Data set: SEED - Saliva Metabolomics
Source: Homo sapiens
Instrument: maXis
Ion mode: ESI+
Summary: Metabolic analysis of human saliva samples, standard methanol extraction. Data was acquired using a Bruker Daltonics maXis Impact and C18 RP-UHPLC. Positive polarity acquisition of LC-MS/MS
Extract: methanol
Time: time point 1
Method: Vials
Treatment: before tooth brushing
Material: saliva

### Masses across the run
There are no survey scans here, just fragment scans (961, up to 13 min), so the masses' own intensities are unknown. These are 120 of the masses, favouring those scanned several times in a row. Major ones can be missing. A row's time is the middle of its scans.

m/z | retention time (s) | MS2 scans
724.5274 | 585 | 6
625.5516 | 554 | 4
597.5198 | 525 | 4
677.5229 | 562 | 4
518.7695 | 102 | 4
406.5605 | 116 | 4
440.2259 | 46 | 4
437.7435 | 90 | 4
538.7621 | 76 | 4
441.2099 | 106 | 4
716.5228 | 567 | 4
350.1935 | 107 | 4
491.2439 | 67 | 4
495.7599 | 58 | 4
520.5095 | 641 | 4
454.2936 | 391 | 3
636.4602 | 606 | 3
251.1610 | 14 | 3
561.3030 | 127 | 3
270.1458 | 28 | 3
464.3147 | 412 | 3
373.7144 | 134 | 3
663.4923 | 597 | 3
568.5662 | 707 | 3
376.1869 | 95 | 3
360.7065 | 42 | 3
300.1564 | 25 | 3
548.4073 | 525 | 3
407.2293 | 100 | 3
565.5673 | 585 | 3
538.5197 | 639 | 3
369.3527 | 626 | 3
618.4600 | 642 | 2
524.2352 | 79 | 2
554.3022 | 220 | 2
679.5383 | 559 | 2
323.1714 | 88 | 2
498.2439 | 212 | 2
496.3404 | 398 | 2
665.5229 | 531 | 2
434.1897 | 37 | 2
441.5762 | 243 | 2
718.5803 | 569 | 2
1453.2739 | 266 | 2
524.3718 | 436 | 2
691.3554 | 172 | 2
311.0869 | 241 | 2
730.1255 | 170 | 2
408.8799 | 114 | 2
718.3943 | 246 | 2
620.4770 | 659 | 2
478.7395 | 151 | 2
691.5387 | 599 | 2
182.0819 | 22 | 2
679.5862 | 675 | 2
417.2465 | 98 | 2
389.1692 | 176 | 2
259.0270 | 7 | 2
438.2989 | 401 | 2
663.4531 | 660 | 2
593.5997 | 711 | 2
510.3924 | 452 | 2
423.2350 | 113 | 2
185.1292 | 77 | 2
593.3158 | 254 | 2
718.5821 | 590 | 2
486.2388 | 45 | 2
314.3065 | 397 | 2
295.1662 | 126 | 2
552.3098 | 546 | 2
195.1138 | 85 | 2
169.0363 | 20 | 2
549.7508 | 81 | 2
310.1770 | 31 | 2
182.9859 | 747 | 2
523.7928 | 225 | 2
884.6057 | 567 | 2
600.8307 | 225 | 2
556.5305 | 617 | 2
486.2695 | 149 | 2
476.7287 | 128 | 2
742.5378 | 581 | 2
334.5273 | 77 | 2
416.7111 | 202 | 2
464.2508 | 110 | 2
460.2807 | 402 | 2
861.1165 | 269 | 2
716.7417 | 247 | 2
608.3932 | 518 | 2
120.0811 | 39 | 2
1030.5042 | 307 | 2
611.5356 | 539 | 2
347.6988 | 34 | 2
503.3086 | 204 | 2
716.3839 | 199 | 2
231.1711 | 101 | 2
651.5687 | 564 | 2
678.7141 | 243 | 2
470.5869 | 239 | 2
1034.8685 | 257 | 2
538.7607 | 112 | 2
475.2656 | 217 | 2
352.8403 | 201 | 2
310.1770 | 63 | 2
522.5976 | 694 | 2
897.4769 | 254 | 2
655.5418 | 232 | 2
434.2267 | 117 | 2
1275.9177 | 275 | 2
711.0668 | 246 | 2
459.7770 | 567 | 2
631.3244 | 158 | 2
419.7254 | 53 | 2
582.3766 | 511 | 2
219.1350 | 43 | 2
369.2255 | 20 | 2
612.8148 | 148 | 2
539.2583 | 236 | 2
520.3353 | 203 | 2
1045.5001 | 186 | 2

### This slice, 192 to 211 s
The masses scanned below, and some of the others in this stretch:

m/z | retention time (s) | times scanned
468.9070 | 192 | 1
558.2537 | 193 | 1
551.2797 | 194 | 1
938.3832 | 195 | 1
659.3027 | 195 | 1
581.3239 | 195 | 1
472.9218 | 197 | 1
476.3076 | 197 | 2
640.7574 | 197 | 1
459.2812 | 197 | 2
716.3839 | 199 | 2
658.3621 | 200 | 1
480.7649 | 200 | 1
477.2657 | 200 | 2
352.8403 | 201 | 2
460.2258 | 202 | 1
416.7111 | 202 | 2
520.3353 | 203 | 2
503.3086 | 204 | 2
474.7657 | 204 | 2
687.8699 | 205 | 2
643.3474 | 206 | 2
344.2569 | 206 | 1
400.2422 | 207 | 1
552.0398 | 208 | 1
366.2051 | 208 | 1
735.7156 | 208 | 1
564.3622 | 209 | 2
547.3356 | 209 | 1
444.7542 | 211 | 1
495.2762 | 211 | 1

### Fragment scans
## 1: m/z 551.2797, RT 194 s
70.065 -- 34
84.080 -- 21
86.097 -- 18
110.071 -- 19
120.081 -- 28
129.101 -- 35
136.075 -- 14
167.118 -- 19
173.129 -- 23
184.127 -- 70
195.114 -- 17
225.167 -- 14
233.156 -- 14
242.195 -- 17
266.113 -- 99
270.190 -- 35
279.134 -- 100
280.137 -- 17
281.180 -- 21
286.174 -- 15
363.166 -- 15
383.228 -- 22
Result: C25H39N6O8+; most likely C25H38N6O8 as [M+H]+. No structure assigned. This scan alone may not settle the call.
Fragment ions:
- 286.174 = C8H24N5O6+
- 233.156 = C15H21O2+
- 225.167 = C6H21N6O3+
- 195.114 = C10H15N2O2+
- 173.129 = C8H17N2O2+
- 167.118 = C9H15N2O+
- 120.081 = C8H10N+
- 110.071 = C5H8N3+
- 86.097 = C5H12N+
- 84.080 = C5H10N+
- 70.065 = C4H8N+

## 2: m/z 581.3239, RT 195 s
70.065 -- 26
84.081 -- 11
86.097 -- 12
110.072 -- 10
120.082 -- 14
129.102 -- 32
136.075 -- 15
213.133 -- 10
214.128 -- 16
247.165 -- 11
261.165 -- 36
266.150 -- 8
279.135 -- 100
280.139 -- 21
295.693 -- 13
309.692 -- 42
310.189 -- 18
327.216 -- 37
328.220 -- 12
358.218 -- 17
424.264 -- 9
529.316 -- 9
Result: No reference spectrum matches. No formula scored well. Fragments with one fitting formula: 120.082 C8H10N+, 86.097 C5H12N+, 84.081 C5H10N+, 70.065 C4H8N+.

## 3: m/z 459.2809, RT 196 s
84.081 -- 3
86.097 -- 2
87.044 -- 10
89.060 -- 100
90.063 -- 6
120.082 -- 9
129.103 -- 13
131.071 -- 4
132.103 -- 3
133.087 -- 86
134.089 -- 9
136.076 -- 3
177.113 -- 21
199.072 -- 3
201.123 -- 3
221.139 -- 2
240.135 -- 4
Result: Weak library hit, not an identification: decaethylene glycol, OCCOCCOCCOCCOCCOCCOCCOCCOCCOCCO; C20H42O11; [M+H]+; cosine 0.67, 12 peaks. No formula scored well. Fragments with one fitting formula: 120.082 C8H10N+, 89.060 C4H9O2+, 87.044 C4H7O2+.

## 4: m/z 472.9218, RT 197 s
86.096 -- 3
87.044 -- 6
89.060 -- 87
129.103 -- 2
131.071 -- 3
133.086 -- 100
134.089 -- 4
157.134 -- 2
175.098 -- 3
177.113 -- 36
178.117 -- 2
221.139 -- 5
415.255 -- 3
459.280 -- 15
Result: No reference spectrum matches. No formula scored well. Fragments with one fitting formula: 89.060 C4H9O2+, 87.044 C4H7O2+.

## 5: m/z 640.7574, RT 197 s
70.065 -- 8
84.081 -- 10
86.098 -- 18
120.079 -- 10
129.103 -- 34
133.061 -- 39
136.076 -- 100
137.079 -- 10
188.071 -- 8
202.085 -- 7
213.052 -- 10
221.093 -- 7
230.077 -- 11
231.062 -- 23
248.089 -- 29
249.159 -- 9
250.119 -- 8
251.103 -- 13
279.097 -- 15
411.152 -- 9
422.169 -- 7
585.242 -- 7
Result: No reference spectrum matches. No formula scored well. Fragments with one fitting formula: 86.098 C5H12N+, 84.081 C5H10N+, 70.065 C4H8N+.

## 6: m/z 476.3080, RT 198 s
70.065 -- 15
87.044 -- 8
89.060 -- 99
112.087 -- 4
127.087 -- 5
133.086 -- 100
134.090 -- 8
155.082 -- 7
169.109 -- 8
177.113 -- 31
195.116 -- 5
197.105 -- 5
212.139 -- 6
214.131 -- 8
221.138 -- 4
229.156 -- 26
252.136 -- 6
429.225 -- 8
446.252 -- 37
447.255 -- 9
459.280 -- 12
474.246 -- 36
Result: [M+NH4]+ of C20H42O11, probably decaethylene glycol, OCCOCCOCCOCCOCCOCCOCCOCCOCCOCCO. This scan alone may not settle the call.
Fragment ions:
- 459.280 = C20H43O11+
- 221.138 = C10H21O5+ (*CCOCCOCCOCCOCCO)
- 177.113 = C8H17O4+ (*CCOCCOCCOCCO)
- 133.086 = C6H13O3+ (*CCOCCOCCO)
- 89.060 = C4H9O2+ (*CCOCCO)
- 87.044 = C4H7O2+
Possible structures for C20H42O11 [M+NH4]+ (probability):
- 76% decaethylene glycol, OCCOCCOCCOCCOCCOCCOCCOCCOCCOCCO
- 24% something else

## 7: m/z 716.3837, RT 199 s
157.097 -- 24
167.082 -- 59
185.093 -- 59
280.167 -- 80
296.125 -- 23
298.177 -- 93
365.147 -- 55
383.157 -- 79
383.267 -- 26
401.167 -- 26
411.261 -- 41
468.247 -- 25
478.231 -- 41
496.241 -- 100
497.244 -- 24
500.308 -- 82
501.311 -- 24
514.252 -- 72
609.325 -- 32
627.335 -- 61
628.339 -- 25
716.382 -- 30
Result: C31H54N7O12+; most likely C31H53N7O12 as [M+H]+. No structure assigned.
Fragment ions:
- 716.382 = C31H54N7O12+ precursor
- 627.335 = C28H47N6O10+
- 609.325 = C28H45N6O9+
- 280.167 = C14H22N3O3+
- 185.093 = C8H13N2O3+
- 167.082 = C8H11N2O2+
- 157.097 = C7H13N2O2+

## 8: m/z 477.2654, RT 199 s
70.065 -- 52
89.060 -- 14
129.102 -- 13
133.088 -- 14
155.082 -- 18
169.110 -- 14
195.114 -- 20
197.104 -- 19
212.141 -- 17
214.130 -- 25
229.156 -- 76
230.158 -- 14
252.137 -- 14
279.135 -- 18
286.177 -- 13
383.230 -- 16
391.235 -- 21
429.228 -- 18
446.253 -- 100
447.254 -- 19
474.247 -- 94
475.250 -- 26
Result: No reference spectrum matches. No formula scored well. Fragments with one fitting formula: 89.060 C4H9O2+, 70.065 C4H8N+.

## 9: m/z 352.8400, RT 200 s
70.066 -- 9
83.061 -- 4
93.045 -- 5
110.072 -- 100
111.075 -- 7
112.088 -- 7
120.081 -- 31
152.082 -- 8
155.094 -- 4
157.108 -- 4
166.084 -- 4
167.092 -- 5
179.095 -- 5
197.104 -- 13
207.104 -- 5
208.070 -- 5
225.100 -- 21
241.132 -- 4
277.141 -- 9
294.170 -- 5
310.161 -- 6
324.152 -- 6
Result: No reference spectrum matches. No formula scored well. Fragments with one fitting formula: 120.081 C8H10N+, 70.066 C4H8N+.

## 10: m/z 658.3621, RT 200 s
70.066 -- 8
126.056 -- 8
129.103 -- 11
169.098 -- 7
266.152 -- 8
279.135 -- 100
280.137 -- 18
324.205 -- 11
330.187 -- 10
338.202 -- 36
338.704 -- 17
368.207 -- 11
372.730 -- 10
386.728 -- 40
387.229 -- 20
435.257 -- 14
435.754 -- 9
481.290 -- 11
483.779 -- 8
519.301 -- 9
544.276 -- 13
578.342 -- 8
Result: Ion formula probably C32H48N7O8+.
Fragment ions:
- 544.276 = C27H38N5O7+
- 481.290 = C25H41N2O7+
- 338.202 = C12H28N5O6+
- 266.152 = C13H20N3O3+
- 169.098 = C8H13N2O2+
- 129.103 = C6H13N2O+
- 126.056 = C6H8NO2+
- 70.066 = C4H8N+

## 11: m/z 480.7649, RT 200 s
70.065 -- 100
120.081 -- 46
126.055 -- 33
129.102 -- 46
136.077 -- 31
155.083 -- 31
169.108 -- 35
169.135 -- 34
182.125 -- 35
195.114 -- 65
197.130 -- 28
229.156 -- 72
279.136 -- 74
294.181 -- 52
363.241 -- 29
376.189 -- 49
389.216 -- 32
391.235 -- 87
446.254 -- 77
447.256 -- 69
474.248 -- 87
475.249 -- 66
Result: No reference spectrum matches. No formula scored well. Fragments with one fitting formula: 136.077 C8H10NO+, 120.081 C8H10N+, 70.065 C4H8N+.

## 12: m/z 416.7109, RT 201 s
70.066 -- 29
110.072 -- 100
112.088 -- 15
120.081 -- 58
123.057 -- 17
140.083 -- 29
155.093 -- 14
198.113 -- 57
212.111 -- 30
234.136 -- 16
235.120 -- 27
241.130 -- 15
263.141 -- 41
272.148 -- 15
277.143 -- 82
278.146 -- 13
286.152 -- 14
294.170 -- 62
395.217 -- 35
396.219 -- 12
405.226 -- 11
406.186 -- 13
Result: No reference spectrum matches. No formula scored well. Fragments with one fitting formula: 120.081 C8H10N+, 70.066 C4H8N+.

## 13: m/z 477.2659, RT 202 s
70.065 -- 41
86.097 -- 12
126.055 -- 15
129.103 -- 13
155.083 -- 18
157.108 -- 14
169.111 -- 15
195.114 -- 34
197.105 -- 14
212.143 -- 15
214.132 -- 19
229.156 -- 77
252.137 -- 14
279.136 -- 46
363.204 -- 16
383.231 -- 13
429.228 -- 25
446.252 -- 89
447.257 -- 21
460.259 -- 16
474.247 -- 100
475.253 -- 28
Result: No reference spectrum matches. No formula scored well. Fragments with one fitting formula: 86.097 C5H12N+, 70.065 C4H8N+.

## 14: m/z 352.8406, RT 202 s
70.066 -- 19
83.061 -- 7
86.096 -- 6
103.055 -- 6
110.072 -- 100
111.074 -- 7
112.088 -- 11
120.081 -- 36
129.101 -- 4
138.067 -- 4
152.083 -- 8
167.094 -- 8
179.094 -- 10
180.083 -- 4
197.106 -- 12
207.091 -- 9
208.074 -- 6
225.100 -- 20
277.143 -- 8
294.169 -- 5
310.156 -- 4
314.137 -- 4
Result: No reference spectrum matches. No formula scored well. Fragments with one fitting formula: 120.081 C8H10N+, 103.055 C8H7+, 86.096 C5H12N+, 83.061 C4H7N2+, 70.066 C4H8N+.

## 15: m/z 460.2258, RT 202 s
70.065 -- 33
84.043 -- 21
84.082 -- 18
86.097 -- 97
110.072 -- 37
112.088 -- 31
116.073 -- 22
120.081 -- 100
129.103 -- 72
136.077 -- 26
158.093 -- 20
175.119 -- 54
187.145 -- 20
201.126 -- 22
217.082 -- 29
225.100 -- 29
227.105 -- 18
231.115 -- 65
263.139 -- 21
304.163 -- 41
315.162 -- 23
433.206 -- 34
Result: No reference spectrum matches. No formula scored well. Fragments with one fitting formula: 120.081 C8H10N+, 86.097 C5H12N+, 84.082 C5H10N+, 70.065 C4H8N+.

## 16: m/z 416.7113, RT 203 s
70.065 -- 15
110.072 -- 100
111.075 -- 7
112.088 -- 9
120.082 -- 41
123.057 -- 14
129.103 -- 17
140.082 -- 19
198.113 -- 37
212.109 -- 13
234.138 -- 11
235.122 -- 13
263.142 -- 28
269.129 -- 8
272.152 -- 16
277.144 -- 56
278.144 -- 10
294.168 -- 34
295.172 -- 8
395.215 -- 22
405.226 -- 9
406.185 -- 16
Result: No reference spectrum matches. No formula scored well. Fragments with one fitting formula: 120.082 C8H10N+, 70.065 C4H8N+.

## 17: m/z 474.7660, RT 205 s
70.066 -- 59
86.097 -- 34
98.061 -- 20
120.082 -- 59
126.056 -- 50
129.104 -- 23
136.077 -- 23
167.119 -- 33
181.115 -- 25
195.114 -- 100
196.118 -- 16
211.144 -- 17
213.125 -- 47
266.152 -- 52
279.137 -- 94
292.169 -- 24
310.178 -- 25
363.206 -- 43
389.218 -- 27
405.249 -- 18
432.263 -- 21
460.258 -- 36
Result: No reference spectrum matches. No formula scored well. Fragments with one fitting formula: 136.077 C8H10NO+, 129.104 C6H13N2O+, 120.082 C8H10N+, 86.097 C5H12N+, 70.066 C4H8N+.

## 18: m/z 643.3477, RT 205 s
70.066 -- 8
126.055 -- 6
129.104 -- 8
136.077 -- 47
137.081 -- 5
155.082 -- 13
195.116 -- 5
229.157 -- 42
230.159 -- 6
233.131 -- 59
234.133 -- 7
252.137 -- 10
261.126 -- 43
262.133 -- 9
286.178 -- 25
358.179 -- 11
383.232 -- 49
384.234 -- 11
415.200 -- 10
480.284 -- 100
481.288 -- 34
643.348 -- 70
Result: Ion formula probably C27H56NaO15+. This ion alone may not settle the call.

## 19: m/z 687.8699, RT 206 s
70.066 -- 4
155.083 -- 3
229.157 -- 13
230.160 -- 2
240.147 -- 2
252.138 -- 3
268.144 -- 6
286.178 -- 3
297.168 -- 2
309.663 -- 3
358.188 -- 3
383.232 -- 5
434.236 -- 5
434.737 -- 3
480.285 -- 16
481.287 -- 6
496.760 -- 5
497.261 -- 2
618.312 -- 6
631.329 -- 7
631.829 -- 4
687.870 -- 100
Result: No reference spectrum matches. No formula scored well. Fragments with one fitting formula: 70.066 C4H8N+.

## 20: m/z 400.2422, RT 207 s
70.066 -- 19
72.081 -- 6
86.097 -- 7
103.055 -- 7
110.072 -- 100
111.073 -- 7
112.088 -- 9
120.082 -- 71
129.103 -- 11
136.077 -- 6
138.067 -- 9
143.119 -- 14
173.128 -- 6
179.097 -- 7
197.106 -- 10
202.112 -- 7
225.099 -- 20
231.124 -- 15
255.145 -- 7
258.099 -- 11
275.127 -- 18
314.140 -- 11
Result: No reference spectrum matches. No formula scored well. Fragments with one fitting formula: 136.077 C8H10NO+, 129.103 C6H13N2O+, 120.082 C8H10N+, 103.055 C8H7+, 86.097 C5H12N+, 72.081 C4H10N+, 70.066 C4H8N+.

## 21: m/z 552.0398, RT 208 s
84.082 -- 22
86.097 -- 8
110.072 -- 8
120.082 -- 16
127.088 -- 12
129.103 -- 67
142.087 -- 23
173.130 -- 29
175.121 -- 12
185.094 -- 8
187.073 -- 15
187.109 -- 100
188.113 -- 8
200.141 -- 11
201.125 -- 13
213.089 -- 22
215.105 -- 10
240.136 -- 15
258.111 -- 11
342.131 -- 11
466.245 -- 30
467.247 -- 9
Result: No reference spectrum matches. No formula scored well. Fragments with one fitting formula: 142.087 C7H12NO2+, 129.103 C6H13N2O+, 120.082 C8H10N+, 86.097 C5H12N+, 84.082 C5H10N+.

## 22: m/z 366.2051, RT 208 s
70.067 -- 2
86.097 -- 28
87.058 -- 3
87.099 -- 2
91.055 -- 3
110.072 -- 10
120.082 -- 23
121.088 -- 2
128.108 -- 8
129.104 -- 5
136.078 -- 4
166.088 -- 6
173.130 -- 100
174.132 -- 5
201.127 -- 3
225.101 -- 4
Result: C18H28N3O5+; most likely C18H27N3O5 as [M+H]+. No structure assigned.
Fragment ions:
- 173.130 = C8H17N2O2+
- 166.088 = C9H12NO2+
- 128.108 = C7H14NO+
- 120.082 = C8H10N+
- 110.072 = C5H8N3+
- 86.097 = C5H12N+
Possible structures for C18H27N3O5 [M+H]+ (probability):
- 21% Ser-Leu-Phe, CC(C)CC(NC(=O)C(N)CO)C(=O)NC(Cc1ccccc1)C(=O)O
- 5% Ser-Ile-Phe, CCC(C)C(NC(=O)C(N)CO)C(=O)NC(Cc1ccccc1)C(=O)O
- 3% Leu-Ser-Phe, CC(C)CC(N)C(=O)NC(CO)C(=O)NC(Cc1ccccc1)C(=O)O
- 71% something else

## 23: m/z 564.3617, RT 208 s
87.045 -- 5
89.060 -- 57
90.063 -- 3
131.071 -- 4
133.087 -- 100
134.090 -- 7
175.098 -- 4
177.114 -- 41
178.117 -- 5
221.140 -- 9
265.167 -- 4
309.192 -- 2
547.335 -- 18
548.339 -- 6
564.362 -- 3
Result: Neutral formula C24H50O13 ([M+NH4]+); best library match dodecaethylene glycol, SMILES OCCOCCOCCOCCOCCOCCOCCOCCOCCOCCOCCOCCO.
Fragment ions:
- 564.362 = C24H54NO13+ precursor
- 547.335 = C24H51O13+
- 309.192 = C14H29O7+ (*CCOCCOCCOCCOCCOCCOCCO)
- 265.167 = C12H25O6+ (*CCOCCOCCOCCOCCOCCO)
- 221.140 = C10H21O5+ (*CCOCCOCCOCCOCCO)
- 177.114 = C8H17O4+ (*CCOCCOCCOCCO)
- 175.098 = C8H15O4+
- 133.087 = C6H13O3+ (*CCOCCOCCO)
- 131.071 = C6H11O3+
- 89.060 = C4H9O2+ (*CCOCCO)
- 87.045 = C4H7O2+

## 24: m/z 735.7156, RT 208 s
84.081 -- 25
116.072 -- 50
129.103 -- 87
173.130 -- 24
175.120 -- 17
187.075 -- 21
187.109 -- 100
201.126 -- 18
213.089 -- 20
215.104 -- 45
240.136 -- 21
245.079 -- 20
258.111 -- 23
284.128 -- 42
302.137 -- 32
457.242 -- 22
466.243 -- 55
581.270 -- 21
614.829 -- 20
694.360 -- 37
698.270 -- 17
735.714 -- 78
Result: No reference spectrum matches. No formula scored well. Fragments with one fitting formula: 116.072 C5H10NO2+, 84.081 C5H10N+.

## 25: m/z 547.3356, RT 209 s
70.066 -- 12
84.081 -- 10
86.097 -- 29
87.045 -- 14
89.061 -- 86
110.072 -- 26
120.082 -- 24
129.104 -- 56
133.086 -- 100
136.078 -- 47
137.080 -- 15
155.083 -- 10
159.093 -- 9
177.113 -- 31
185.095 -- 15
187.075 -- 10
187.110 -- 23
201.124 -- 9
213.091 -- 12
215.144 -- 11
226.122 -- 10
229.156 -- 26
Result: Elutes with scan 23, and the two masses fit one molecule, C24H50O13, as [M+NH4]+ there and [M+H]+ here. From this scan alone: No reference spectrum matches. No formula scored well. Fragments with one fitting formula: 129.104 C6H13N2O+, 120.082 C8H10N+, 89.061 C4H9O2+, 87.045 C4H7O2+, 86.097 C5H12N+, 84.081 C5H10N+, 70.066 C4H8N+.

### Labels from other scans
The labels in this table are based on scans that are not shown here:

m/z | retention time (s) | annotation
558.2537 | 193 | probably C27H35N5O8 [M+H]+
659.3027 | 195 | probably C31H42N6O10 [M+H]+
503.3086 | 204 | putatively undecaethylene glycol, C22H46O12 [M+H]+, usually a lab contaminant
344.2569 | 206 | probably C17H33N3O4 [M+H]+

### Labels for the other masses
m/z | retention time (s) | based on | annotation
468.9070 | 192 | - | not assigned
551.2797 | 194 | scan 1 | probably C25H38N6O8 [M+H]+
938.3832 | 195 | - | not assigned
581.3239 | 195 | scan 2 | not assigned
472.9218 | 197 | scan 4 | not assigned
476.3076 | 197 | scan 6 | likely decaethylene glycol, C20H42O11 [M+NH4]+, usually a lab contaminant
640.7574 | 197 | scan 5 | not assigned
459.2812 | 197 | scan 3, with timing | probably [M+H]+ of the molecule that gives 476.3076 (likely decaethylene glycol), usually a lab contaminant
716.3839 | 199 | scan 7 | probably C31H53N7O12 [M+H]+
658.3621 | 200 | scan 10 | tentatively C32H48N7O8+
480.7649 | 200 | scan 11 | not assigned
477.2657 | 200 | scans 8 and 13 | not assigned
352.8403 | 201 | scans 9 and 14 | not assigned
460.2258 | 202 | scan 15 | not assigned
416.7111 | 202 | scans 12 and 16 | not assigned
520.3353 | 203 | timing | probably [M+NH4]+ of the molecule that gives 503.3086 (putatively undecaethylene glycol), usually a lab contaminant
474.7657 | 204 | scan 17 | not assigned
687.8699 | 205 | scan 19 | not assigned
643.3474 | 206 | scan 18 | tentatively C27H56NaO15+
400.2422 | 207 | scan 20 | not assigned
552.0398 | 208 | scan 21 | not assigned
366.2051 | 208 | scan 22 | probably C18H27N3O5 [M+H]+
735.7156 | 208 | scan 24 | not assigned
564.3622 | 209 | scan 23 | putatively dodecaethylene glycol, C24H50O13 [M+NH4]+, usually a lab contaminant
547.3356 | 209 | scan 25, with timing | probably [M+H]+ of the molecule that gives 564.3622 (putatively dodecaethylene glycol), usually a lab contaminant
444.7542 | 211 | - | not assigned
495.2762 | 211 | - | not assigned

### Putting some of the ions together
- At 197 s, 2 masses probably come from one molecule, likely decaethylene glycol (C20H42O11), usually a lab contaminant: 476.3076 [M+NH4]+ and 459.2812 [M+H]+.
- At 204 s, 2 masses probably come from one molecule, putatively undecaethylene glycol (C22H46O12), usually a lab contaminant: 503.3086 [M+H]+ and 520.3353 [M+NH4]+.
- At 209 s, 2 masses probably come from one molecule, putatively dodecaethylene glycol (C24H50O13), usually a lab contaminant: 564.3622 [M+NH4]+ and 547.3356 [M+H]+.